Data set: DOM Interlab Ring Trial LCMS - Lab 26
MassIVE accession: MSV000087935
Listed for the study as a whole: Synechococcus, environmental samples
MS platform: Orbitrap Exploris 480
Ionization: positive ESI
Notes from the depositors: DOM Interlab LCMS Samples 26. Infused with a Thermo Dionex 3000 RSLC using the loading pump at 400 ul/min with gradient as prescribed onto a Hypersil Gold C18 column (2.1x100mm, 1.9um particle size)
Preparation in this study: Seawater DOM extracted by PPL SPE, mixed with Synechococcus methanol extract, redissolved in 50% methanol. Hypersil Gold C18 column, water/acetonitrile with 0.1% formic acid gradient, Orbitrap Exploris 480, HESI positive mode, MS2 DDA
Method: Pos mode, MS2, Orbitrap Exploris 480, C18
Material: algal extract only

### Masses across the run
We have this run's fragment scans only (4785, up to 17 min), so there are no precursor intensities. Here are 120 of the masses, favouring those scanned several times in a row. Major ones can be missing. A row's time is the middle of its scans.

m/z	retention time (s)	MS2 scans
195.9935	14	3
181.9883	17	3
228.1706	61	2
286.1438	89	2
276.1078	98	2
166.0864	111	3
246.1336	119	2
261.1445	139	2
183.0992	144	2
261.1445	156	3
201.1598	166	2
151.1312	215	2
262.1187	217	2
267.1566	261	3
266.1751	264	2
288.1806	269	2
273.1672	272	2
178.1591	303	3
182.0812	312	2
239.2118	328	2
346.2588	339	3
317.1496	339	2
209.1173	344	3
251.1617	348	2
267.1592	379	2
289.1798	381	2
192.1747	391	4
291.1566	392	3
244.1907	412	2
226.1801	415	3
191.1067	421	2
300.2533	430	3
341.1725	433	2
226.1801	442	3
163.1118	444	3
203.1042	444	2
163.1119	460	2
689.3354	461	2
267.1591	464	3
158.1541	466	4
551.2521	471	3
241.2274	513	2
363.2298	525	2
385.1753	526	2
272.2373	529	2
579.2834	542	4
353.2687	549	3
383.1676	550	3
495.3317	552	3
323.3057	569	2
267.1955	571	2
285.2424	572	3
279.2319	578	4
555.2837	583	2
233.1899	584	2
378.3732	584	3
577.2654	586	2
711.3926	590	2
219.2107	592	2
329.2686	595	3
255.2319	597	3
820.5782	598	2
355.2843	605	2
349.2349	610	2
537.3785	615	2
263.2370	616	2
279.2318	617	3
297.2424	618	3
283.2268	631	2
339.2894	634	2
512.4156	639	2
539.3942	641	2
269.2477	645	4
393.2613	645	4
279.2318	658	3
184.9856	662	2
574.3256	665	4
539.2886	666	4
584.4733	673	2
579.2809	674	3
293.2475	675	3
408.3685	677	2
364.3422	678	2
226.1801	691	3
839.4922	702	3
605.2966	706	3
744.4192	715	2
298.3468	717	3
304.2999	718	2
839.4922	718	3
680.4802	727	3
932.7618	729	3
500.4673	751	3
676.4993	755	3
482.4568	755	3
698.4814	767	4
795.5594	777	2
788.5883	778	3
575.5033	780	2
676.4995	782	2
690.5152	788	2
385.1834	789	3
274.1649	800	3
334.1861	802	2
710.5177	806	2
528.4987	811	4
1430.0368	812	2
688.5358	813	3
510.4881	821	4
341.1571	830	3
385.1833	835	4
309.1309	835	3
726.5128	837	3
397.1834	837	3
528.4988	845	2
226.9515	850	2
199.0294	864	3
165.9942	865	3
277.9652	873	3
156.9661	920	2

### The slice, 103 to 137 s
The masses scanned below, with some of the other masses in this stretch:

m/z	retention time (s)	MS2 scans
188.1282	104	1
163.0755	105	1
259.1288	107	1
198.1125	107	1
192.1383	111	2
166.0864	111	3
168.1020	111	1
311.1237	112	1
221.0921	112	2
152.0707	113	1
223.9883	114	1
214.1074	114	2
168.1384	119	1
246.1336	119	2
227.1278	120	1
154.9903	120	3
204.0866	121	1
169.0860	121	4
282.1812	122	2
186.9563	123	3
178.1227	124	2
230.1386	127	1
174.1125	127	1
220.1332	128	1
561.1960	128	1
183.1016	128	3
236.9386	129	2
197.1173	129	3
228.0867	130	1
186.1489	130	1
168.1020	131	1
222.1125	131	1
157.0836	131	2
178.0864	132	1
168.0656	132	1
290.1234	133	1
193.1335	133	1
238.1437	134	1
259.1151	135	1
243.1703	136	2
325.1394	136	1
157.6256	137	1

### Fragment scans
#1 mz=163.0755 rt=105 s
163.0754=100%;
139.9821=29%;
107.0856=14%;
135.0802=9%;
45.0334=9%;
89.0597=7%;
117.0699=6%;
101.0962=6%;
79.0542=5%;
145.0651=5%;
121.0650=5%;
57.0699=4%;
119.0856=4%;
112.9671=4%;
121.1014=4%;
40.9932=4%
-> Ion C10H11O2+, likely [M+H]+ of C10H10O2; structure open.

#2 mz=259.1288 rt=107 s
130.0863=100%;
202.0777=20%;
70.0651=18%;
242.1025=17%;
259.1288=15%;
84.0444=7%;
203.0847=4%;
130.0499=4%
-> Ion C11H19N2O5+, likely [M+H]+ of C11H18N2O5; structure open. Confidence 0.99.
Fragment ions:
- 70.0651 = C4H8N+ (loss of C7H11NO5)
- 84.0444 = C4H6NO+ (loss of C7H13NO4)
- 130.0863 = C6H12NO2+ (loss of C5H7NO3)
- 242.1025 = C11H16NO5+ (loss of NH3)
- 259.1288 = C11H19N2O5+ precursor
Possible structures for C11H18N2O5 [M+H]+ (probability):
- 0.14 COC(=O)C1CCCN1C(=O)CCC(N)C(=O)O (in silico)
- 0.86 not listed

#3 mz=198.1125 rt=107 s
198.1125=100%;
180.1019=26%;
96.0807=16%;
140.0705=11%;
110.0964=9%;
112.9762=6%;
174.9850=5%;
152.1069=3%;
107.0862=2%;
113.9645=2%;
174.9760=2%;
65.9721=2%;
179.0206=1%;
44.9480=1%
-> Ion C10H16NO3+, likely [M+H]+ of C10H15NO3; structure open. Confidence 0.73.
Fragment ions:
- 96.0807 = C6H10N+ (loss of C4H6O3)
- 107.0862 = C8H11+ (loss of C2H5NO3)
- 110.0964 = C7H12N+ (loss of C3H4O3)
- 140.0705 = C7H10NO2+ (loss of C3H6O)
- 152.1069 = C9H14NO+ (loss of CH2O2)
- 180.1019 = C10H14NO2+ (loss of H2O)
- 198.1125 = C10H16NO3+ precursor

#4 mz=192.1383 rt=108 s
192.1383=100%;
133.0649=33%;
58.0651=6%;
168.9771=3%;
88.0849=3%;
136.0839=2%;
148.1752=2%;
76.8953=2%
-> Ion C12H18NO+, likely [M+H]+ of C12H17NO; structure open. Confidence 0.95.
Fragment ions:
- 58.0651 = C3H8N+ (loss of C9H10O)
- 133.0649 = C9H9O+ (loss of C3H9N)
- 192.1383 = C12H18NO+ precursor

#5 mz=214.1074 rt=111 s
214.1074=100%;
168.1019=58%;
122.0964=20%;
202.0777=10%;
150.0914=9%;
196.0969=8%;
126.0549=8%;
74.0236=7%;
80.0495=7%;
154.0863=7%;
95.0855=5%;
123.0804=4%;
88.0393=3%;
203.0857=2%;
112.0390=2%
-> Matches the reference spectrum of kainic acid. Formula C10H15NO4, ion [M+H]+, structure C=C(C)C1CNC(C(=O)O)C1CC(=O)O. No standard was run, so an isomer is possible.
Fragment ions:
- 74.0236 = C2H4NO2+ (loss of C8H12O2)
- 80.0495 = C5H6N+ (loss of C5H10O4)
- 88.0393 = C3H6NO2+ (loss of C7H10O2)
- 95.0855 = C7H11+ (loss of C3H5NO4)
- 112.0390 = C5H6NO2+ (loss of C5H10O2)
- 122.0964 = C8H12N+ (loss of C2H4O4)
- 123.0804 = C8H11O+ (loss of C2H5NO3)
- 126.0549 = C6H8NO2+ (loss of C4H8O2)
- 150.0914 = C9H12NO+ (loss of CH2O2 + H2O)
- 154.0863 = C8H12NO2+ (*C1C(C(=C)C)CNC1C(=O)O)
- 168.1019 = C9H14NO2+ (loss of CH2O2)
- 196.0969 = C10H14NO3+ (loss of H2O)
- 214.1074 = C10H16NO4+ precursor

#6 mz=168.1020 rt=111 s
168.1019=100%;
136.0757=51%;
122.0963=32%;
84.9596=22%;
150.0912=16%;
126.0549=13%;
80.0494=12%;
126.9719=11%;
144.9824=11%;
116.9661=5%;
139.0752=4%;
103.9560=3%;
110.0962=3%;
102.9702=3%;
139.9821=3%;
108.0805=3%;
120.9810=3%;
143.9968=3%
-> Ion formula C9H14NO2+; adduct and structure open. May be an in-source fragment. Confidence 0.99.
Fragment ions:
- 80.0494 = C5H6N+ (loss of C4H8O2)
- 108.0805 = C7H10N+ (loss of C2H4O2)
- 110.0962 = C7H12N+ (loss of C2H2O2)
- 122.0963 = C8H12N+ (loss of CH2O2)
- 126.0549 = C6H8NO2+ (loss of C3H6)
- 136.0757 = C8H10NO+ (loss of CH4O)
- 139.0752 = C8H11O2+ (loss of CH3N)
- 150.0912 = C9H12NO+ (loss of H2O)
- 168.1019 = C9H14NO2+ precursor

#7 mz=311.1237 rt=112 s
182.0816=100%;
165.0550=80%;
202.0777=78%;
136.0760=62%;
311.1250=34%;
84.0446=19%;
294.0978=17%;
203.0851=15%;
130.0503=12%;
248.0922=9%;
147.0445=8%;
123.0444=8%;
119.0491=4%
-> [M+H]+, C14H18N2O6, NC(CCC(=O)NC(Cc1ccc(O)cc1)C(=O)O)C(=O)O, Glutamyltyrosine [level 2].
Fragment ions:
- 84.0446 = C4H6NO+
- 119.0491 = C8H7O+ (loss of C6H12N2O5)
- 123.0444 = C7H7O2+ (loss of C7H12N2O4)
- 130.0503 = C5H8NO3+ (*C(=O)CCC(N)C(=O)O)
- 136.0760 = C8H10NO+ tyrosine immonium
- 147.0445 = C9H7O2+ (loss of C5H12N2O4)
- 165.0550 = C9H9O3+ (*C(Cc1ccc(O)cc1)C(=O)O)
- 182.0816 = C9H12NO3+ (*NC(Cc1ccc(O)cc1)C(=O)O)
- 248.0922 = C13H14NO4+ (loss of CH5NO2)
- 294.0978 = C14H16NO6+ (loss of NH3)
- 311.1250 = C14H19N2O6+ precursor

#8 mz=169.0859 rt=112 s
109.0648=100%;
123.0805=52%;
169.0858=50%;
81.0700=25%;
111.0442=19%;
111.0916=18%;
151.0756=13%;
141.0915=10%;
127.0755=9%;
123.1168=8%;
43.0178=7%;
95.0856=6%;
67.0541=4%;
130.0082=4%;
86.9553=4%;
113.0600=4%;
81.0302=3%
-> Ion C9H13O3+, likely [M+H]+ of C9H12O3; structure open. Confidence 0.82.
Fragment ions:
- 43.0178 = C2H3O+ (loss of C7H10O2)
- 67.0541 = C5H7+ (loss of C4H6O3)
- 81.0700 = C6H9+ (loss of C3H4O3)
- 95.0856 = C7H11+ (loss of C2H2O3)
- 109.0648 = C7H9O+ (loss of C2H4O2)
- 111.0442 = C6H7O2+ (loss of C3H6O)
- 123.0805 = C8H11O+ (loss of CH2O2)
- 127.0755 = C7H11O2+ (loss of C2H2O)
- 141.0915 = C8H13O2+ (loss of CO)
- 151.0756 = C9H11O2+ (loss of H2O)
- 169.0858 = C9H13O3+ precursor
Possible structures for C9H12O3 [M+H]+ (probability):
- 0.27 3-methyl-2-(3-oxobutyl)-2H-furan-5-one, CC(=O)CCC1OC(=O)C=C1C
- 0.14 3,5-dimethyl-5-(2-oxopropyl)furan-2-one, CC(=O)CC1(C)C=C(C)C(=O)O1
- 0.05 CC(=O)CCC1=C(C)COC1=O (in silico)
- 0.54 not listed

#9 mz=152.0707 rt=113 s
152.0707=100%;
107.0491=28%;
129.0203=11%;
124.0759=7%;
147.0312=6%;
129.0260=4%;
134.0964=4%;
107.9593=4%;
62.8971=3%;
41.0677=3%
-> Ion C8H10NO2+, likely [M+H]+ of C8H9NO2; structure open.

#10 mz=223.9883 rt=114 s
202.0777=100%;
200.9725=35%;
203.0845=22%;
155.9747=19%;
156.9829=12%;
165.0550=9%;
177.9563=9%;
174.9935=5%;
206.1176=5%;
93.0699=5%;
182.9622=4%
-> Reads as metal adduct ion. Confidence 0.80.

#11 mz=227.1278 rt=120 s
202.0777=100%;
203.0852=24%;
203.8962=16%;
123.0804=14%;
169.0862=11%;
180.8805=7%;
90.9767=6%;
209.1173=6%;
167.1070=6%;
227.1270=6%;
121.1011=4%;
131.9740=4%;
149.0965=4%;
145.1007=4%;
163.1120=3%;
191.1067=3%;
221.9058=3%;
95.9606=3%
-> Ion C12H19O4+, likely [M+H]+ of C12H18O4; structure open. Some main peaks are unassigned, so the spectrum may be mixed.

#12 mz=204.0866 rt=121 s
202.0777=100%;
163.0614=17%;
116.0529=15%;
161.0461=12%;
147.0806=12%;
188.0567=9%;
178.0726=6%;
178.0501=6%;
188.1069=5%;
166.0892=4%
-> Ion formula C8H14NO5+; adduct and structure open. A better scan would help confirm this. Some main peaks are unassigned, so the spectrum may be mixed.

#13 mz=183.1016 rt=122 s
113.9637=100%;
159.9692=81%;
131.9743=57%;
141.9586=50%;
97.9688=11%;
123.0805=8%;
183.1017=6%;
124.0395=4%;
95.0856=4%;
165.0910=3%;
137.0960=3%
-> Ion formula probably C10H15O3+. This spectrum alone may not be enough to confirm it. Some main peaks are unassigned, so the spectrum may be mixed.

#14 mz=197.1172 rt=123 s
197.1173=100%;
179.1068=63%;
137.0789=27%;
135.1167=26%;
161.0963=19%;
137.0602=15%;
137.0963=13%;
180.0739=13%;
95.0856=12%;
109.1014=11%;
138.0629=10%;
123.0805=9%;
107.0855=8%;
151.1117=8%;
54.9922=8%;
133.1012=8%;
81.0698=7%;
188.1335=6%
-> [M+H]+ of C11H16O3; probably Loliolide, CC1(C)CC(O)CC2(C)OC(=O)C=C12 or a near isomer. Confidence 0.80. Likely class: Benzofurans.
Fragment ions:
- 81.0698 = C6H9+ (loss of C5H8O3)
- 95.0856 = C7H11+ (loss of C4H6O3)
- 107.0855 = C8H11+ (loss of C3H6O3)
- 109.1014 = C8H13+ (loss of C3H4O3)
- 123.0805 = C8H11O+ (loss of C3H6O2)
- 133.1012 = C10H13+ (loss of CH2O2 + H2O)
- 135.1167 = C10H15+ (loss of CH2O3)
- 137.0602 = C8H9O2+ (loss of C3H8O)
- 137.0963 = C9H13O+ (loss of C2H4O2)
- 151.1117 = C10H15O+ (loss of CH2O2)
- 161.0963 = C11H13O+ (loss of 2 H2O)
- 179.1068 = C11H15O2+ (loss of H2O)
- 197.1173 = C11H17O3+ precursor
Possible structures for C11H16O3 [M+H]+ (probability):
- 0.41 Loliolide, CC1(C)CC(O)CC2(C)OC(=O)C=C12
- 0.59 not listed

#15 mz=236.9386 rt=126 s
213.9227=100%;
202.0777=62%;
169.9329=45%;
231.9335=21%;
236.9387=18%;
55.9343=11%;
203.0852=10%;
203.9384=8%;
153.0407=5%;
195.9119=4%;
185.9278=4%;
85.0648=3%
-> Reads as inorganic or metal-containing ion. Confidence 0.80.

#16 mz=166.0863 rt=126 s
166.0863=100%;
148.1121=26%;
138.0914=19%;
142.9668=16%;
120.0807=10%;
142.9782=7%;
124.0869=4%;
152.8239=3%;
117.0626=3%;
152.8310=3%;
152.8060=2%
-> Ion formula C9H12NO2+; adduct and structure open.

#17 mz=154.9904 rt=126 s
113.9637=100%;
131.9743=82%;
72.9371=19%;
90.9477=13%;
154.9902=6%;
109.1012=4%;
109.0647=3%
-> Reads as inorganic or metal-containing ion. Confidence 0.80.

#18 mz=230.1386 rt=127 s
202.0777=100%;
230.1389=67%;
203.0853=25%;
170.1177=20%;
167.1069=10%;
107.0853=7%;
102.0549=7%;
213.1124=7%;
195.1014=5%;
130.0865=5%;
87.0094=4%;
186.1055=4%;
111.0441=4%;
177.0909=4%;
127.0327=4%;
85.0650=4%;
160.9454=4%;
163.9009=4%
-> Ion formula probably C11H20NO4+. Some main peaks are unassigned, so the spectrum may be mixed.

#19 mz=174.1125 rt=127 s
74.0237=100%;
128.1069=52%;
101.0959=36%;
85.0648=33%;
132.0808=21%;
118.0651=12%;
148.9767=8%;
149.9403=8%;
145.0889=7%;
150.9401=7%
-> Ion C8H16NO3+, likely [M+H]+ of C8H15NO3; structure open. Confidence 0.93.
Fragment ions:
- 74.0237 = C2H4NO2+ (loss of C6H12O)
- 85.0648 = C5H9O+ (loss of C3H7NO2)
- 101.0959 = C6H13O+ (loss of C2H3NO2)
- 128.1069 = C7H14NO+ (loss of CH2O2)
Possible structures for C8H15NO3 [M+H]+ (probability):
- 0.24 2-amino-4-oxooctanoic acid, CCCCC(=O)CC(N)C(=O)O
- 0.06 CC(C)CC(=O)CC(N)C(=O)O (in silico)
- 0.70 not listed

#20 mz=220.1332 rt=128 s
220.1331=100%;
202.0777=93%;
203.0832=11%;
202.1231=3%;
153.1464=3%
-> Ion formula C13H18NO2+; adduct and structure open. A better scan would help confirm this.

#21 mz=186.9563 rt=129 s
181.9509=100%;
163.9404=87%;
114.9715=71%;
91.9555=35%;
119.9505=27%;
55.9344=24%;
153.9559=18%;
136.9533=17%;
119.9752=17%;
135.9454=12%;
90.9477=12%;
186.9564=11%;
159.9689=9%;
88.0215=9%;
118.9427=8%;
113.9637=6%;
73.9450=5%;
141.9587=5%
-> Reads as inorganic or metal-containing ion. Confidence 0.80.

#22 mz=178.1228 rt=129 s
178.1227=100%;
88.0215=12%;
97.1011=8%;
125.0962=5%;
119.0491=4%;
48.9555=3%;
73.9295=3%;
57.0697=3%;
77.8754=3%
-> Ion formula probably C11H16NO+.

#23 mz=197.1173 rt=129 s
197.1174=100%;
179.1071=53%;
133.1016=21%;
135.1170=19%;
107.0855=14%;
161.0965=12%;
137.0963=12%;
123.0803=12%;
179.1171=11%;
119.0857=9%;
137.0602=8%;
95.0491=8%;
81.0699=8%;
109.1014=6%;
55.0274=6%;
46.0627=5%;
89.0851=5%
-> Tentatively Loliolide, CC1(C)CC(O)CC2(C)OC(=O)C=C12 (C11H16O3, [M+H]+). Confidence 0.62.
Fragment ions:
- 81.0699 = C6H9+ (loss of C5H8O3)
- 95.0491 = C6H7O+ (loss of C5H10O2)
- 107.0855 = C8H11+ (loss of C3H6O3)
- 109.1014 = C8H13+ (loss of C3H4O3)
- 119.0857 = C9H11+ (loss of C2H6O3)
- 123.0803 = C8H11O+ (loss of C3H6O2)
- 133.1016 = C10H13+ (loss of CH2O2 + H2O)
- 135.1170 = C10H15+ (loss of CH2O3)
- 137.0602 = C8H9O2+ (loss of C3H8O)
- 137.0963 = C9H13O+ (loss of C2H4O2)
- 161.0965 = C11H13O+ (loss of 2 H2O)
- 179.1071 = C11H15O2+ (loss of H2O)
- 197.1174 = C11H17O3+ precursor
Possible structures for C11H16O3 [M+H]+ (probability):
- 0.62 Loliolide, CC1(C)CC(O)CC2(C)OC(=O)C=C12
- 0.38 not listed

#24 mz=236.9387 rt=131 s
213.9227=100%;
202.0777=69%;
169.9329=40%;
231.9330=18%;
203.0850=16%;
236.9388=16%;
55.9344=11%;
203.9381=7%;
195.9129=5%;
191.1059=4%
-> Reads as inorganic or metal-containing ion. Confidence 0.80.

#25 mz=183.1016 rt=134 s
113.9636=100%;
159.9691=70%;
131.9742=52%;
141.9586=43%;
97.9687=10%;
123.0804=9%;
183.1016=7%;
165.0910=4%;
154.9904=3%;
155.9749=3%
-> Ion formula probably C10H15O3+. This spectrum alone may not be enough to confirm it. Some main peaks are unassigned, so the spectrum may be mixed.

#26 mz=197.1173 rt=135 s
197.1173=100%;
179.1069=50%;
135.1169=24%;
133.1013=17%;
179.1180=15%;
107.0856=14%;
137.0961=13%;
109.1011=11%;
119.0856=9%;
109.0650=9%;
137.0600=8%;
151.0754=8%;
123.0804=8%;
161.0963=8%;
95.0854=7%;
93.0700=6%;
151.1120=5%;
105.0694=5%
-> Tentatively Loliolide, CC1(C)CC(O)CC2(C)OC(=O)C=C12 (C11H16O3, [M+H]+). Confidence 0.63.
Fragment ions:
- 93.0700 = C7H9+ (loss of C4H8O3)
- 95.0854 = C7H11+ (loss of C4H6O3)
- 105.0694 = C8H9+ (loss of C3H8O3)
- 107.0856 = C8H11+ (loss of C3H6O3)
- 109.0650 = C7H9O+ (loss of C4H8O2)
- 109.1011 = C8H13+ (loss of C3H4O3)
- 119.0856 = C9H11+ (loss of C2H6O3)
- 123.0804 = C8H11O+ (loss of C3H6O2)
- 133.1013 = C10H13+ (loss of CH2O2 + H2O)
- 135.1169 = C10H15+ (loss of CH2O3)
- 137.0600 = C8H9O2+ (loss of C3H8O)
- 137.0961 = C9H13O+ (loss of C2H4O2)
- 151.0754 = C9H11O2+ (loss of C2H6O)
- 151.1120 = C10H15O+ (loss of CH2O2)
- 161.0963 = C11H13O+ (loss of 2 H2O)
- 179.1069 = C11H15O2+ (loss of H2O)
- 197.1173 = C11H17O3+ precursor
Possible structures for C11H16O3 [M+H]+ (probability):
- 0.63 Loliolide, CC1(C)CC(O)CC2(C)OC(=O)C=C12
- 0.37 not listed

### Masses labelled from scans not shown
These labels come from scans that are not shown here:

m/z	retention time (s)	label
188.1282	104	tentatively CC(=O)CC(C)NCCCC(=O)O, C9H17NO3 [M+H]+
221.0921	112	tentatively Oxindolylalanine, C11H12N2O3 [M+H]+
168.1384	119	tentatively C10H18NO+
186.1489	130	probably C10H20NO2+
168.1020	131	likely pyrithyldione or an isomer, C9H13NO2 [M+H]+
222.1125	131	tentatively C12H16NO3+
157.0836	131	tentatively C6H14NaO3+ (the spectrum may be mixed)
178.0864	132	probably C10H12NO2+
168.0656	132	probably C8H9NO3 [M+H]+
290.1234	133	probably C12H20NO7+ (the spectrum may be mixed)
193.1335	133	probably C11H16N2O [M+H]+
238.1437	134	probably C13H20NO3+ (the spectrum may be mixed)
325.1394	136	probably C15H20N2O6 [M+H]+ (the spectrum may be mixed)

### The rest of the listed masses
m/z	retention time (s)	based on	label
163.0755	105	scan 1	probably C10H10O2 [M+H]+
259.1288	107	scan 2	probably C11H18N2O5 [M+H]+
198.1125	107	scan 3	probably C10H15NO3 [M+H]+
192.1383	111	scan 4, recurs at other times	probably C12H17NO [M+H]+ (perhaps background, or a peak's tail)
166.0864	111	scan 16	probably C9H12NO2+
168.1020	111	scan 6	C9H14NO2+
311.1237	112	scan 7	putatively Glutamyltyrosine, C14H18N2O6 [M+H]+
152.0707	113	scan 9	probably C8H9NO2 [M+H]+
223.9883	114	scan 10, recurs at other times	probably a metal adduct ion (perhaps background, or a peak's tail)
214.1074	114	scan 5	putatively kainic acid, C10H15NO4 [M+H]+
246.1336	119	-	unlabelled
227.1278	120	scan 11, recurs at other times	probably C12H18O4 [M+H]+ (the spectrum may be mixed) (perhaps background, or a peak's tail)
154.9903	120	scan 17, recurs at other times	probably an inorganic or metal-containing ion (perhaps background, or a peak's tail)
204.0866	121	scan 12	probably C8H14NO5+ (the spectrum may be mixed)
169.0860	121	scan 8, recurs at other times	probably C9H12O3 [M+H]+ (perhaps background, or a peak's tail)
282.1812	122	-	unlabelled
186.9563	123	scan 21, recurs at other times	probably an inorganic or metal-containing ion (perhaps background, or a peak's tail)
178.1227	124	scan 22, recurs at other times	tentatively C11H16NO+ (perhaps background, or a peak's tail)
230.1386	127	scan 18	tentatively C11H20NO4+ (the spectrum may be mixed)
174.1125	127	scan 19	probably C8H15NO3 [M+H]+
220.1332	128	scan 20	probably C13H18NO2+
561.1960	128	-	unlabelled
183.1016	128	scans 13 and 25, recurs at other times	tentatively C10H15O3+ (the spectrum may be mixed) (perhaps background, or a peak's tail)
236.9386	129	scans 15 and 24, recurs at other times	probably an inorganic or metal-containing ion (perhaps background, or a peak's tail)
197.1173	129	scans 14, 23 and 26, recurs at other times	likely Loliolide or an isomer, C11H16O3 [M+H]+ (perhaps background, or a peak's tail)
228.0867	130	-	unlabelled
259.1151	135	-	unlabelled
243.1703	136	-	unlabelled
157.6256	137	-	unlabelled